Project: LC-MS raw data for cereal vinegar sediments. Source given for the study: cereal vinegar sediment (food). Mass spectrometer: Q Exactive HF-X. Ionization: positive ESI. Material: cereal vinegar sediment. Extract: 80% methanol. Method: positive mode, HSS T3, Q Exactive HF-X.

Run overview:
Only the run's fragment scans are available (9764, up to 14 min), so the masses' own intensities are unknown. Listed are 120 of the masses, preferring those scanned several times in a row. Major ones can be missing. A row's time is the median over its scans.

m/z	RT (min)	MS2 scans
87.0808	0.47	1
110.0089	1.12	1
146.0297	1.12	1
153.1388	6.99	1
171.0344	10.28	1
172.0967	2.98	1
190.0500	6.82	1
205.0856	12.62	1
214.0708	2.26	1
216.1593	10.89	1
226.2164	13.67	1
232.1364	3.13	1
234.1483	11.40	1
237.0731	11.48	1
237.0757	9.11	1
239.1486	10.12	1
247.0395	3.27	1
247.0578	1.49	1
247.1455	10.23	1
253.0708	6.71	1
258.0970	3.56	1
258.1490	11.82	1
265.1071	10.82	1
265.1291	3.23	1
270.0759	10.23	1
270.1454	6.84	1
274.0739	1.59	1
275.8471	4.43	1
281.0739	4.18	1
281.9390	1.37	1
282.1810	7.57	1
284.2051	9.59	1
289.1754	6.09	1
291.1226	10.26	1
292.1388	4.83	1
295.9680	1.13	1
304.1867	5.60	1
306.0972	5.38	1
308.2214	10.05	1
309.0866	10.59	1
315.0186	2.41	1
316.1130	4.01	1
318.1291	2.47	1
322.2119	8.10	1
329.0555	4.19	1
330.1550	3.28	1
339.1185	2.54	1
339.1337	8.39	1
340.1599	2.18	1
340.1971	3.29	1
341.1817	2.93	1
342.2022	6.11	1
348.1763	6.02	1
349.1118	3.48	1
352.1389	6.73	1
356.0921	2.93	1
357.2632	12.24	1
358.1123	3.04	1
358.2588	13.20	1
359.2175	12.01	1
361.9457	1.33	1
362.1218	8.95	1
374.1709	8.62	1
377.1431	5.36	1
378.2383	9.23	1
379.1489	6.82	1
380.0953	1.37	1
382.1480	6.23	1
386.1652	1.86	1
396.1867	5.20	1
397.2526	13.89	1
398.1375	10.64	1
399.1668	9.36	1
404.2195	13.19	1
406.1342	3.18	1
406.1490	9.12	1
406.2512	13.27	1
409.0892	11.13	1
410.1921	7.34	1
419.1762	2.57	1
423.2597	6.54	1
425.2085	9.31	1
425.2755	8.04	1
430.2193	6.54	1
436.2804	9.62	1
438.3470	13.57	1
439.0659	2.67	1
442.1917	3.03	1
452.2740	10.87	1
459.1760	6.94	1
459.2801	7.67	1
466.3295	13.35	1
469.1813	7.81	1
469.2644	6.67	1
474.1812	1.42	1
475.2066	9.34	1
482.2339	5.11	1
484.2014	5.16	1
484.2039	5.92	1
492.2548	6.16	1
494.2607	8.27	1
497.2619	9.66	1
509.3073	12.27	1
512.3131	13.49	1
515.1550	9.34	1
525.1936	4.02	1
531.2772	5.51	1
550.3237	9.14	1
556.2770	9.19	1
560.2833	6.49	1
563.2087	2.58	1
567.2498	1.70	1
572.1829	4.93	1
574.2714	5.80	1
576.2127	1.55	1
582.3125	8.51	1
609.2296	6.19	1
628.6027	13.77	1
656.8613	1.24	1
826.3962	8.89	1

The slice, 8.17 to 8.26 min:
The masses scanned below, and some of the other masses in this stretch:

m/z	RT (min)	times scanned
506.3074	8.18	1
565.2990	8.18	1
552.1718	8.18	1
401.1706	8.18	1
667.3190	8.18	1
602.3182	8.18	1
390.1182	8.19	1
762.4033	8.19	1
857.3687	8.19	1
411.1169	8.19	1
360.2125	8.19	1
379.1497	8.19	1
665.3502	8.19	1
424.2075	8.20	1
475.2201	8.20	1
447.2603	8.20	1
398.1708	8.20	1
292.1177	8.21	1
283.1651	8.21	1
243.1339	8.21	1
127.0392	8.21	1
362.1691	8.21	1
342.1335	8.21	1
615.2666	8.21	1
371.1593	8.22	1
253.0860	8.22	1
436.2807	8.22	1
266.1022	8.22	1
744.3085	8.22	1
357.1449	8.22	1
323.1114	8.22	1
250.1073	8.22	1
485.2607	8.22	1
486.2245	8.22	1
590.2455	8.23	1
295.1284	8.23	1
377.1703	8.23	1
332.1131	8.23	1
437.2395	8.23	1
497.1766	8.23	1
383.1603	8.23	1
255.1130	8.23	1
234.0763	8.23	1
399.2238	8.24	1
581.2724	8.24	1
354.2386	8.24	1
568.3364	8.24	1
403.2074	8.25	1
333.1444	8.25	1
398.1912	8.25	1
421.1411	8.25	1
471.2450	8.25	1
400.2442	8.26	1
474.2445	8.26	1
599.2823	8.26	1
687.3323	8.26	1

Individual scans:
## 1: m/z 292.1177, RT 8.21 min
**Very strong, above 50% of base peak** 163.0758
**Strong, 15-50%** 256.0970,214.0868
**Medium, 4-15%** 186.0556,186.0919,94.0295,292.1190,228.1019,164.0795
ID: Composition C15H18NO5+; not identified further.
Fragment ions:
- 94.0295 = C5H4NO+
- 163.0758 = C10H11O2+
- 186.0556 = C11H8NO2+
- 186.0919 = C12H12NO+
- 214.0868 = C13H12NO2+ loss of C2H6O3
- 256.0970 = C15H14NO3+ loss of 2 H2O
- 292.1190 = C15H18NO5+ precursor

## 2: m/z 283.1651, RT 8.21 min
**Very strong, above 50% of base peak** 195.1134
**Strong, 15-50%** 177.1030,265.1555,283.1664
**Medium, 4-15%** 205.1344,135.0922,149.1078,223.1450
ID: C14H23N2O4+; most likely C14H22N2O4 as [M+H]+. No structure assigned.
Fragment ions:
- 135.0922 = C8H11N2+
- 149.1078 = C9H13N2+
- 177.1030 = C10H13N2O+
- 195.1134 = C10H15N2O2+ loss of C4H8O2
- 205.1344 = C12H17N2O+ loss of C2H6O3
- 223.1450 = C12H19N2O2+ loss of C2H4O2
- 265.1555 = C14H21N2O3+ loss of H2O
- 283.1664 = C14H23N2O4+ precursor

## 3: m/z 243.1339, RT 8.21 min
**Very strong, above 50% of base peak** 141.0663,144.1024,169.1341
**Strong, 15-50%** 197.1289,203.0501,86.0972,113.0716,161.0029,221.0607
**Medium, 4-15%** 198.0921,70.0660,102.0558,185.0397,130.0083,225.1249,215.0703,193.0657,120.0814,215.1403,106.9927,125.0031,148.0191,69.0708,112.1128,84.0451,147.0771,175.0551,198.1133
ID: Composition C11H19N2O4+; not identified further.
Fragment ions:
- 69.0708 = C5H9+
- 70.0660 = C4H8N+
- 84.0451 = C4H6NO+
- 86.0972 = C5H12N+
- 102.0558 = C4H8NO2+
- 112.1128 = C7H14N+
- 113.0716 = C5H9N2O+
- 120.0814 = C8H10N+
- 141.0663 = C6H9N2O2+
- 144.1024 = C7H14NO2+ loss of C4H5NO2
- 147.0771 = C5H11N2O3+ loss of C6H8O
- 169.1341 = C9H17N2O+ loss of C2H2O3
- 197.1289 = C10H17N2O2+ loss of CH2O2
- 198.1133 = C10H16NO3+ loss of CH3NO
- 215.1403 = C10H19N2O3+ loss of CO
- 225.1249 = C11H17N2O3+ loss of H2O

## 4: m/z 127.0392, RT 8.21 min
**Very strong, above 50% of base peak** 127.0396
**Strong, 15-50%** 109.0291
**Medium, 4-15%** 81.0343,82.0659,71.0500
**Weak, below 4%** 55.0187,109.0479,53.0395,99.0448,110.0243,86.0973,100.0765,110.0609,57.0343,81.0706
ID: Losses from the precursor: H2O to 109.0291, CO to 99.0448, CH2O2 to 81.0343, C2H2O3 to 53.0395. Small ions: 109.0291 C6H5O2+, 99.0448 C5H7O2+, 81.0343 C5H5O+, 71.0500 C4H7O+, 57.0343 C3H5O+. No confident formula. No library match.

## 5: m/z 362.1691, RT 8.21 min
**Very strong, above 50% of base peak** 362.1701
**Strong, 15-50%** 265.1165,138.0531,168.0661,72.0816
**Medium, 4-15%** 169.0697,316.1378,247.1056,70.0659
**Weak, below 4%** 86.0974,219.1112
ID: C16H25N3NaO5+; most likely C16H25N3O5 as [M+Na]+. No structure assigned. Another ion of the same compound would help confirm this.
Fragment ions:
- 70.0659 = C4H8N+
- 72.0816 = C4H10N+
- 86.0974 = C5H12N+
- 138.0531 = C5H9NNaO2+
- 168.0661 = C8H10NO3+
- 219.1112 = C10H16N2NaO2+
- 247.1056 = C11H16N2NaO3+
- 265.1165 = C11H18N2NaO4+ loss of C5H7NO
- 362.1701 = C16H25N3NaO5+ precursor

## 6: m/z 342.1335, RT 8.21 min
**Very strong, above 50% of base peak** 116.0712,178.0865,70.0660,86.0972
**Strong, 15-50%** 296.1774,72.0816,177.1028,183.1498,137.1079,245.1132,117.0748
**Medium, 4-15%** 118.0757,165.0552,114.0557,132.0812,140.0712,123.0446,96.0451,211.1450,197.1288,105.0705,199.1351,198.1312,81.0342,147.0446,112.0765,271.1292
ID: Ion formula probably C19H20NO5+.
Fragment ions:
- 70.0660 = C4H8N+
- 72.0816 = C4H10N+
- 81.0342 = C5H5O+
- 86.0972 = C5H12N+
- 96.0451 = C5H6NO+
- 105.0705 = C8H9+
- 112.0765 = C6H10NO+
- 114.0557 = C5H8NO2+
- 116.0712 = C5H10NO2+
- 123.0446 = C7H7O2+
- 132.0812 = C9H10N+
- 140.0712 = C7H10NO2+
- 147.0446 = C9H7O2+
- 165.0552 = C9H9O3+
- 178.0865 = C10H12NO2+

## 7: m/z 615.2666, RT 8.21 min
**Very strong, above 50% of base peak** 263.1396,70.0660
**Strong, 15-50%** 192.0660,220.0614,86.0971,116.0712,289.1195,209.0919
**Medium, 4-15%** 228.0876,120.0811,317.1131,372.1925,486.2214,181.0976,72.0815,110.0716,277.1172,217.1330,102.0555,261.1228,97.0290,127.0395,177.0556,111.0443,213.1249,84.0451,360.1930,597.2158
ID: Small ions: 127.0395 C6H7O3+, 120.0811 C8H10N+, 116.0712 C5H10NO2+, 111.0443 C6H7O2+, 110.0716 C5H8N3+, 102.0555 C4H8NO2+, 97.0290 C5H5O2+, 86.0971 C5H12N+, 72.0815 C4H10N+, 70.0660 C4H8N+. Commonly read as 86.0971 (leucine or isoleucine immonium), 70.0660 (proline immonium), though other structures fit. No confident formula. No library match.

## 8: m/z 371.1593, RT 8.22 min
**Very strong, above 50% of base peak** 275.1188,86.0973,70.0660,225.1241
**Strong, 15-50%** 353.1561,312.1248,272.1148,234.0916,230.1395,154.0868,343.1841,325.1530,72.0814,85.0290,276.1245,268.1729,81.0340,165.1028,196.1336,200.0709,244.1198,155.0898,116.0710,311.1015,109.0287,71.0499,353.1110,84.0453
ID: Ranked ion formulas (unconfirmed): C20H23N2O5+ 0.67. If right, neutral C20H22N2O5, [M+H]+. If C20H23N2O5+: assigned ions: 312.1248 C18H18NO4+, 275.1188 C18H15N2O+, 244.1198 C11H18NO5+, 234.0916 C16H12NO+, 225.1241 C11H17N2O3+, 200.0709 C12H10NO2+, 196.1336 C11H18NO2+, 165.1028 C9H13N2O+, 154.0868 C8H12NO2+, 116.0710 C5H10NO2+, 109.0287 C6H5O2+, 86.0973 C5H12N+, 85.0290 C4H5O2+, 84.0453 C4H6NO+, 81.0340 C5H5O+, 72.0814 C4H10N+, 71.0499 C4H7O+, 70.0660 C4H8N+. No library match.

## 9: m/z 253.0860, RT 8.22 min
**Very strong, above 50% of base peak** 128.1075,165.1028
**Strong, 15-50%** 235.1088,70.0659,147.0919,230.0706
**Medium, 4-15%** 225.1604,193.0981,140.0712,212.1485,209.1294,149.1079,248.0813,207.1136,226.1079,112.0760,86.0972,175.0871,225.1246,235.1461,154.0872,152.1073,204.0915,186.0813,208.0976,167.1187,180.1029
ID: Small ions: 165.1028 C9H13N2O+, 149.1079 C9H13N2+, 147.0919 C9H11N2+, 128.1075 C7H14NO+, 112.0760 C6H10NO+, 86.0972 C5H12N+, 70.0659 C4H8N+. Commonly read as 70.0659 (proline immonium), though other structures fit. No confident formula. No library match.

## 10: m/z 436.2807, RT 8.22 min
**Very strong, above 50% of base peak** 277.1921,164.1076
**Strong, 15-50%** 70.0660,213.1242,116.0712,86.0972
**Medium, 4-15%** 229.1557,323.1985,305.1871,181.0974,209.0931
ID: Ranked ion formulas (unconfirmed): C23H38N3O5+ 0.69. If right, neutral C23H37N3O5, [M+H]+. If C23H38N3O5+: fragment formulas: 323.1985 C17H27N2O4+, 305.1871 C17H25N2O3+, 277.1921 C16H25N2O2+, 229.1557 C11H21N2O3+, 213.1242 C10H17N2O3+, 209.0931 C10H13N2O3+, 181.0974 C9H13N2O2+, 164.1076 C10H14NO+, 116.0712 C5H10NO2+, 86.0972 C5H12N+, 70.0660 C4H8N+. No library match.

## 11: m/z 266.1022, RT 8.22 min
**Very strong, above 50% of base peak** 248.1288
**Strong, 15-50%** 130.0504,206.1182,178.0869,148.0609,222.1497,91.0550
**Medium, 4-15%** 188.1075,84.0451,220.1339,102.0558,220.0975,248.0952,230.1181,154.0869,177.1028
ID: Composition C13H16NO5+; not identified further. Likely class: Carboxylic acids and derivatives.
Fragment ions:
- 84.0451 = C4H6NO+
- 91.0550 = C7H7+
- 102.0558 = C4H8NO2+
- 130.0504 = C5H8NO3+
- 148.0609 = C5H10NO4+
- 154.0869 = C8H12NO2+
- 178.0869 = C10H12NO2+ loss of C3H4O3
- 188.1075 = C12H14NO+ loss of CH2O4
- 220.0975 = C12H14NO3+ loss of CH2O2

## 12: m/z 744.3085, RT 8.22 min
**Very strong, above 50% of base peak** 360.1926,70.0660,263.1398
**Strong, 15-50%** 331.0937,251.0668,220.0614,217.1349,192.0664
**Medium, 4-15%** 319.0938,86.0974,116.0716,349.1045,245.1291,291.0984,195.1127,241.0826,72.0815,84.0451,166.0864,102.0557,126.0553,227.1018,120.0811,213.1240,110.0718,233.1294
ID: Small ions: 126.0553 C6H8NO2+, 116.0716 C5H10NO2+, 102.0557 C4H8NO2+, 86.0974 C5H12N+, 84.0451 C4H6NO+, 72.0815 C4H10N+, 70.0660 C4H8N+. Commonly read as 70.0660 (proline immonium), though other structures fit. Ranked ion formulas (unconfirmed): C38H47N3NaO11+ 0.31. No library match.

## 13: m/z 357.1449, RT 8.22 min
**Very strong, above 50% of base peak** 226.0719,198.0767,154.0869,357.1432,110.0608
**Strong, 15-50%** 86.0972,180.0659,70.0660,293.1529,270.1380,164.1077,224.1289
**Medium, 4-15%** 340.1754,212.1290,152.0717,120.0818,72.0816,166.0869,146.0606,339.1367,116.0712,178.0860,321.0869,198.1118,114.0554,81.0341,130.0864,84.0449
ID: Ranked ion formulas (unconfirmed): C19H21N2O5+ 0.67. If right, neutral C19H20N2O5, [M+H]+. If C19H21N2O5+: fragment formulas: 339.1367 C19H19N2O4+, 226.0719 C10H12NO5+, 198.0767 C9H12NO4+, 180.0659 C9H10NO3+, 166.0869 C9H12NO2+, 164.1077 C10H14NO+, 154.0869 C8H12NO2+, 152.0717 C8H10NO2+, 146.0606 C9H8NO+, 130.0864 C6H12NO2+, 120.0818 C8H10N+, 116.0712 C5H10NO2+, 114.0554 C5H8NO2+, 110.0608 C6H8NO+, 86.0972 C5H12N+, 84.0449 C4H6NO+, 81.0341 C5H5O+, 72.0816 C4H10N+, 70.0660 C4H8N+. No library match.

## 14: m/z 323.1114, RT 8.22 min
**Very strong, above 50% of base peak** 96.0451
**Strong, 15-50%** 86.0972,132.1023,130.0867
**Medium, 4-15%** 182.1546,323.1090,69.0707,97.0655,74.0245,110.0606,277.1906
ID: Small ions: 132.1023 C6H14NO2+, 130.0867 C6H12NO2+, 110.0606 C6H8NO+, 97.0655 C6H9O+, 96.0451 C5H6NO+, 86.0972 C5H12N+, 74.0245 C2H4NO2+, 69.0707 C5H9+. Commonly read as 86.0972 (leucine or isoleucine immonium), though other structures fit. Ranked ion formulas (unconfirmed): C10H20N4O6P+ 0.14. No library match.

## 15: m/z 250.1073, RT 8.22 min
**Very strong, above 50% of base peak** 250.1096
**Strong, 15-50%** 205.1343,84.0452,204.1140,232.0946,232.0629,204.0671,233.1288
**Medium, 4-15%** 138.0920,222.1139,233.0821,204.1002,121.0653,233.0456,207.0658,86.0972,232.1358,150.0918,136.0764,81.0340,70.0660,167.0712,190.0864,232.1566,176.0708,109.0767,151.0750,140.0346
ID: Ion formula probably C13H16NO4+. Another ion of the same compound would help confirm this.
Fragment ions:
- 70.0660 = C4H8N+
- 81.0340 = C5H5O+
- 84.0452 = C4H6NO+
- 86.0972 = C5H12N+
- 121.0653 = C8H9O+
- 136.0764 = C8H10NO+
- 138.0920 = C8H12NO+
- 140.0346 = C6H6NO3+
- 150.0918 = C9H12NO+
- 167.0712 = C9H11O3+ loss of C4H5NO
- 176.0708 = C10H10NO2+ loss of C3H6O2
- 190.0864 = C11H12NO2+ loss of C2H4O2
- 204.0671 = C11H10NO3+ loss of C2H6O
- 207.0658 = C11H11O4+ loss of C2H5N
- 222.1139 = C12H16NO3+ loss of CO
- 233.0821 = C13H13O4+ loss of NH3
- 250.1096 = C13H16NO4+ precursor

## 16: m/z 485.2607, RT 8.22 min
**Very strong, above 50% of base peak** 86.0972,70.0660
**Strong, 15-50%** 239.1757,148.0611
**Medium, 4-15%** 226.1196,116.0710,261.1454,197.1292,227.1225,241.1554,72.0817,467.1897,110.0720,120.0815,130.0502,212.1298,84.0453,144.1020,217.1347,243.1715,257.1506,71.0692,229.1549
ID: Small ions: 148.0611 C5H10NO4+, 130.0502 C5H8NO3+, 120.0815 C8H10N+, 116.0710 C5H10NO2+, 110.0720 C5H8N3+, 86.0972 C5H12N+, 84.0453 C4H6NO+, 72.0817 C4H10N+, 70.0660 C4H8N+. Commonly read as 86.0972 (leucine or isoleucine immonium), 70.0660 (proline immonium), though other structures fit. Ranked ion formulas (unconfirmed): C22H37N4O8+ 0.12. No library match.

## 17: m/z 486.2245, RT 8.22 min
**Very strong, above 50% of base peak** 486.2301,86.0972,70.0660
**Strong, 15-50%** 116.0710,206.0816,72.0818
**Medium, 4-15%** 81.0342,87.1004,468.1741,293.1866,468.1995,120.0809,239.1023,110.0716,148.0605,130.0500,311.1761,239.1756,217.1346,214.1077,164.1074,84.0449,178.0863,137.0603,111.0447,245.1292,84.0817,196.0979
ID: Small ions: 164.1074 C10H14NO+, 130.0500 C5H8NO3+, 120.0809 C8H10N+, 116.0710 C5H10NO2+, 111.0447 C6H7O2+, 110.0716 C5H8N3+, 86.0972 C5H12N+, 84.0817 C5H10N+, 84.0449 C4H6NO+, 81.0342 C5H5O+, 70.0660 C4H8N+. Commonly read as 86.0972 (leucine or isoleucine immonium), 70.0660 (proline immonium), though other structures fit. No confident formula. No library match.

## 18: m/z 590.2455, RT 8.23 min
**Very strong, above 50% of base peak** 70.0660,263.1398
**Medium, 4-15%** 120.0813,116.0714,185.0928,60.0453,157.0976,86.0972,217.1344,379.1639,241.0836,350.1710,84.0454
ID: C27H36N5O10+; most likely C27H35N5O10 as [M+H]+. No structure assigned.
Ranked candidates for C27H35N5O10 [M+H]+:
- O=C(O)CCC(NC(=O)C1CCC(=O)N1)C(=O)NC(CO)C(=O)N1CCCC1C(=O)NC(Cc1ccccc1)C(=O)O (in silico): 10%
- none of these: 90%
Fragment ions:
- 60.0453 = C2H6NO+
- 70.0660 = C4H8N+
- 84.0454 = C4H6NO+
- 86.0972 = C5H12N+
- 116.0714 = C5H10NO2+
- 120.0813 = C8H10N+
- 157.0976 = C7H13N2O2+
- 185.0928 = C8H13N2O3+
- 217.1344 = C13H17N2O+
- 241.0836 = C10H13N2O5+
- 263.1398 = C14H19N2O3+
- 379.1639 = C17H23N4O6+

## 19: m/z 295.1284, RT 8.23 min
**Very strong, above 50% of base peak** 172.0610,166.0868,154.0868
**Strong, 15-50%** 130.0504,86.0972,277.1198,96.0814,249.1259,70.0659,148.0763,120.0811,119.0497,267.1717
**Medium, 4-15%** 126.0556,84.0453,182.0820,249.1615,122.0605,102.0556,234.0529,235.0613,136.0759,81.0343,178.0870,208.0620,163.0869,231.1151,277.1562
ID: C14H19N2O5+; most likely C14H18N2O5 as [M+H]+. No structure assigned.
Fragment ions:
- 70.0659 = C4H8N+
- 81.0343 = C5H5O+
- 84.0453 = C4H6NO+
- 86.0972 = C5H12N+
- 96.0814 = C6H10N+
- 102.0556 = C4H8NO2+
- 119.0497 = C8H7O+
- 120.0811 = C8H10N+
- 122.0605 = C7H8NO+
- 126.0556 = C6H8NO2+
- 130.0504 = C5H8NO3+
- 136.0759 = C8H10NO+
- 148.0763 = C9H10NO+
- 154.0868 = C8H12NO2+
- 163.0869 = C9H11N2O+
- 166.0868 = C9H12NO2+
- 172.0610 = C7H10NO4+
- 178.0870 = C10H12NO2+
- 182.0820 = C9H12NO3+
- 208.0620 = C10H10NO4+ loss of C4H9NO
- 234.0529 = C12H10O5+•
- 235.0613 = C12H11O5+ loss of C2H8N2
- 277.1198 = C14H17N2O4+ loss of H2O

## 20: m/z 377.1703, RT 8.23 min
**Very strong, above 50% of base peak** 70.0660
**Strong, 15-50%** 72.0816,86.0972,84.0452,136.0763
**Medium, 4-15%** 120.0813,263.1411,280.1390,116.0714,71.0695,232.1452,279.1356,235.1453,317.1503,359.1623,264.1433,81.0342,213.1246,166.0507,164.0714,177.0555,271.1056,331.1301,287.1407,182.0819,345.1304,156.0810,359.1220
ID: Ranked ion formulas (unconfirmed): C19H25N2O6+ 0.84. If right, neutral C19H24N2O6, [M+H]+. If C19H25N2O6+: fragments: 359.1623 C19H23N2O5+, 331.1301 C17H19N2O5+, 317.1503 C17H21N2O4+, 287.1407 C16H19N2O3+, 279.1356 C14H19N2O4+, 263.1411 C14H19N2O3+, 235.1453 C13H19N2O2+, 213.1246 C10H17N2O3+, 182.0819 C9H12NO3+, 177.0555 C10H9O3+, 166.0507 C8H8NO3+, 164.0714 C9H10NO2+, 156.0810 C11H10N+, 136.0763 C8H10NO+, 120.0813 C8H10N+, 116.0714 C5H10NO2+, 86.0972 C5H12N+, 84.0452 C4H6NO+, 81.0342 C5H5O+, 72.0816 C4H10N+, 70.0660 C4H8N+. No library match.

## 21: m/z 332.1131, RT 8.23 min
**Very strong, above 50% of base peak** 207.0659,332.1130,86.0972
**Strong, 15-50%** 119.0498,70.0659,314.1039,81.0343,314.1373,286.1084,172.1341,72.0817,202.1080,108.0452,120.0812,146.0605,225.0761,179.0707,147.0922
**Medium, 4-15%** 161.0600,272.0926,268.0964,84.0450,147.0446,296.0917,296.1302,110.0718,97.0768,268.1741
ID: C17H18NO6+; most likely C17H17NO6 as [M+H]+. No structure assigned.
Ranked candidates for C17H17NO6 [M+H]+:
- COc1cc(C=CC(=O)O)cc(OC)c1OC(=O)c1cccn1C (in silico): 6%
- N,5-bis(3,4-dihydroxyphenyl)-4-oxopentanamide, O=C(CCC(=O)Nc1ccc(O)c(O)c1)Cc1ccc(O)c(O)c1: 4%
- none of these: 90%
Fragment ions:
- 70.0659 = C4H8N+
- 72.0817 = C4H10N+
- 81.0343 = C5H5O+
- 84.0450 = C4H6NO+
- 86.0972 = C5H12N+
- 108.0452 = C6H6NO+
- 119.0498 = C8H7O+
- 120.0812 = C8H10N+
- 146.0605 = C9H8NO+
- 147.0446 = C9H7O2+
- 161.0600 = C10H9O2+
- 179.0707 = C10H11O3+
- 207.0659 = C11H11O4+
- 225.0761 = C11H13O5+
- 272.0926 = C15H14NO4+ loss of C2H4O2
- 286.1084 = C16H16NO4+ loss of CH2O2
- 314.1039 = C17H16NO5+ loss of H2O
- 332.1130 = C17H18NO6+ precursor

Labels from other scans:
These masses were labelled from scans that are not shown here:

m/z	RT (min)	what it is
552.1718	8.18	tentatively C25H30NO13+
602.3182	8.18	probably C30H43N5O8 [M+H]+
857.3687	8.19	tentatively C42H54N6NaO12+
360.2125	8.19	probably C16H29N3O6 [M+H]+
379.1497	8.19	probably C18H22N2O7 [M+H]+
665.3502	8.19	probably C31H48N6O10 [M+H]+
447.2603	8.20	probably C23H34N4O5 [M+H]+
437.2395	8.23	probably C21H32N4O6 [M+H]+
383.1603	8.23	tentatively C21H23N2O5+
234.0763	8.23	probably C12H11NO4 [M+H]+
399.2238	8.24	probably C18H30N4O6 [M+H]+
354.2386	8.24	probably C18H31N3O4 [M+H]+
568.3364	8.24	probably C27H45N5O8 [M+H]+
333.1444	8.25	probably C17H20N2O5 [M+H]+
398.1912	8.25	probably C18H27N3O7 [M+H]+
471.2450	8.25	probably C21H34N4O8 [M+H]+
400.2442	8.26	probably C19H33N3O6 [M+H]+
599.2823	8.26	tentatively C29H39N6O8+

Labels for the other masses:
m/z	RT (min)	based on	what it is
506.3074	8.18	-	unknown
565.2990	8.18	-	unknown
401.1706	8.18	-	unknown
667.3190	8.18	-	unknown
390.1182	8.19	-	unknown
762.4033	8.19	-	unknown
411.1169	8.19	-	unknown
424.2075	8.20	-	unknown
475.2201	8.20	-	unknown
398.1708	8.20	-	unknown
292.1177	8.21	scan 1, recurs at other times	C15H18NO5+ (perhaps background, or a peak's tail)
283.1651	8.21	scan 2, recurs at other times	probably C14H22N2O4 [M+H]+ (perhaps background, or a peak's tail)
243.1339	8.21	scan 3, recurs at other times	C11H19N2O4+ (perhaps background, or a peak's tail)
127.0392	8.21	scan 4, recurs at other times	unknown (perhaps background, or a peak's tail)
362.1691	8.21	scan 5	probably C16H25N3O5 [M+Na]+
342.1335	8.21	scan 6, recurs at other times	tentatively C19H20NO5+ (perhaps background, or a peak's tail)
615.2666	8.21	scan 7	unknown
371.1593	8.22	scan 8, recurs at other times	unknown (perhaps background, or a peak's tail)
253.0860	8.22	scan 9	unknown
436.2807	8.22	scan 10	unknown
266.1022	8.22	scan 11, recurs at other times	C13H16NO5+ (perhaps background, or a peak's tail)
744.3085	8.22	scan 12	unknown
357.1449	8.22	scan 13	unknown
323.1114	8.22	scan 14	unknown
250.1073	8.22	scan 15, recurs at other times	tentatively C13H16NO4+ (perhaps background, or a peak's tail)
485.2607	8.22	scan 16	unknown
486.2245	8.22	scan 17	unknown
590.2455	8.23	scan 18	probably C27H35N5O10 [M+H]+
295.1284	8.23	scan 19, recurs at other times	probably C14H18N2O5 [M+H]+ (perhaps background, or a peak's tail)
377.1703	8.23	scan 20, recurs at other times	unknown (perhaps background, or a peak's tail)
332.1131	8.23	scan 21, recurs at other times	probably C17H17NO6 [M+H]+ (perhaps background, or a peak's tail)
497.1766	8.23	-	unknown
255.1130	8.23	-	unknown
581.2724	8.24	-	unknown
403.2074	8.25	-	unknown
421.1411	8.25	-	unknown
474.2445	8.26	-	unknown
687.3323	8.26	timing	probably [M+Na]+ of the molecule that gives 665.3502 (C31H48N6O10)

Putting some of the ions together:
- At 8.19 min, 2 masses probably come from one molecule, C31H48N6O10: 665.3502 [M+H]+ and 687.3323 [M+Na]+.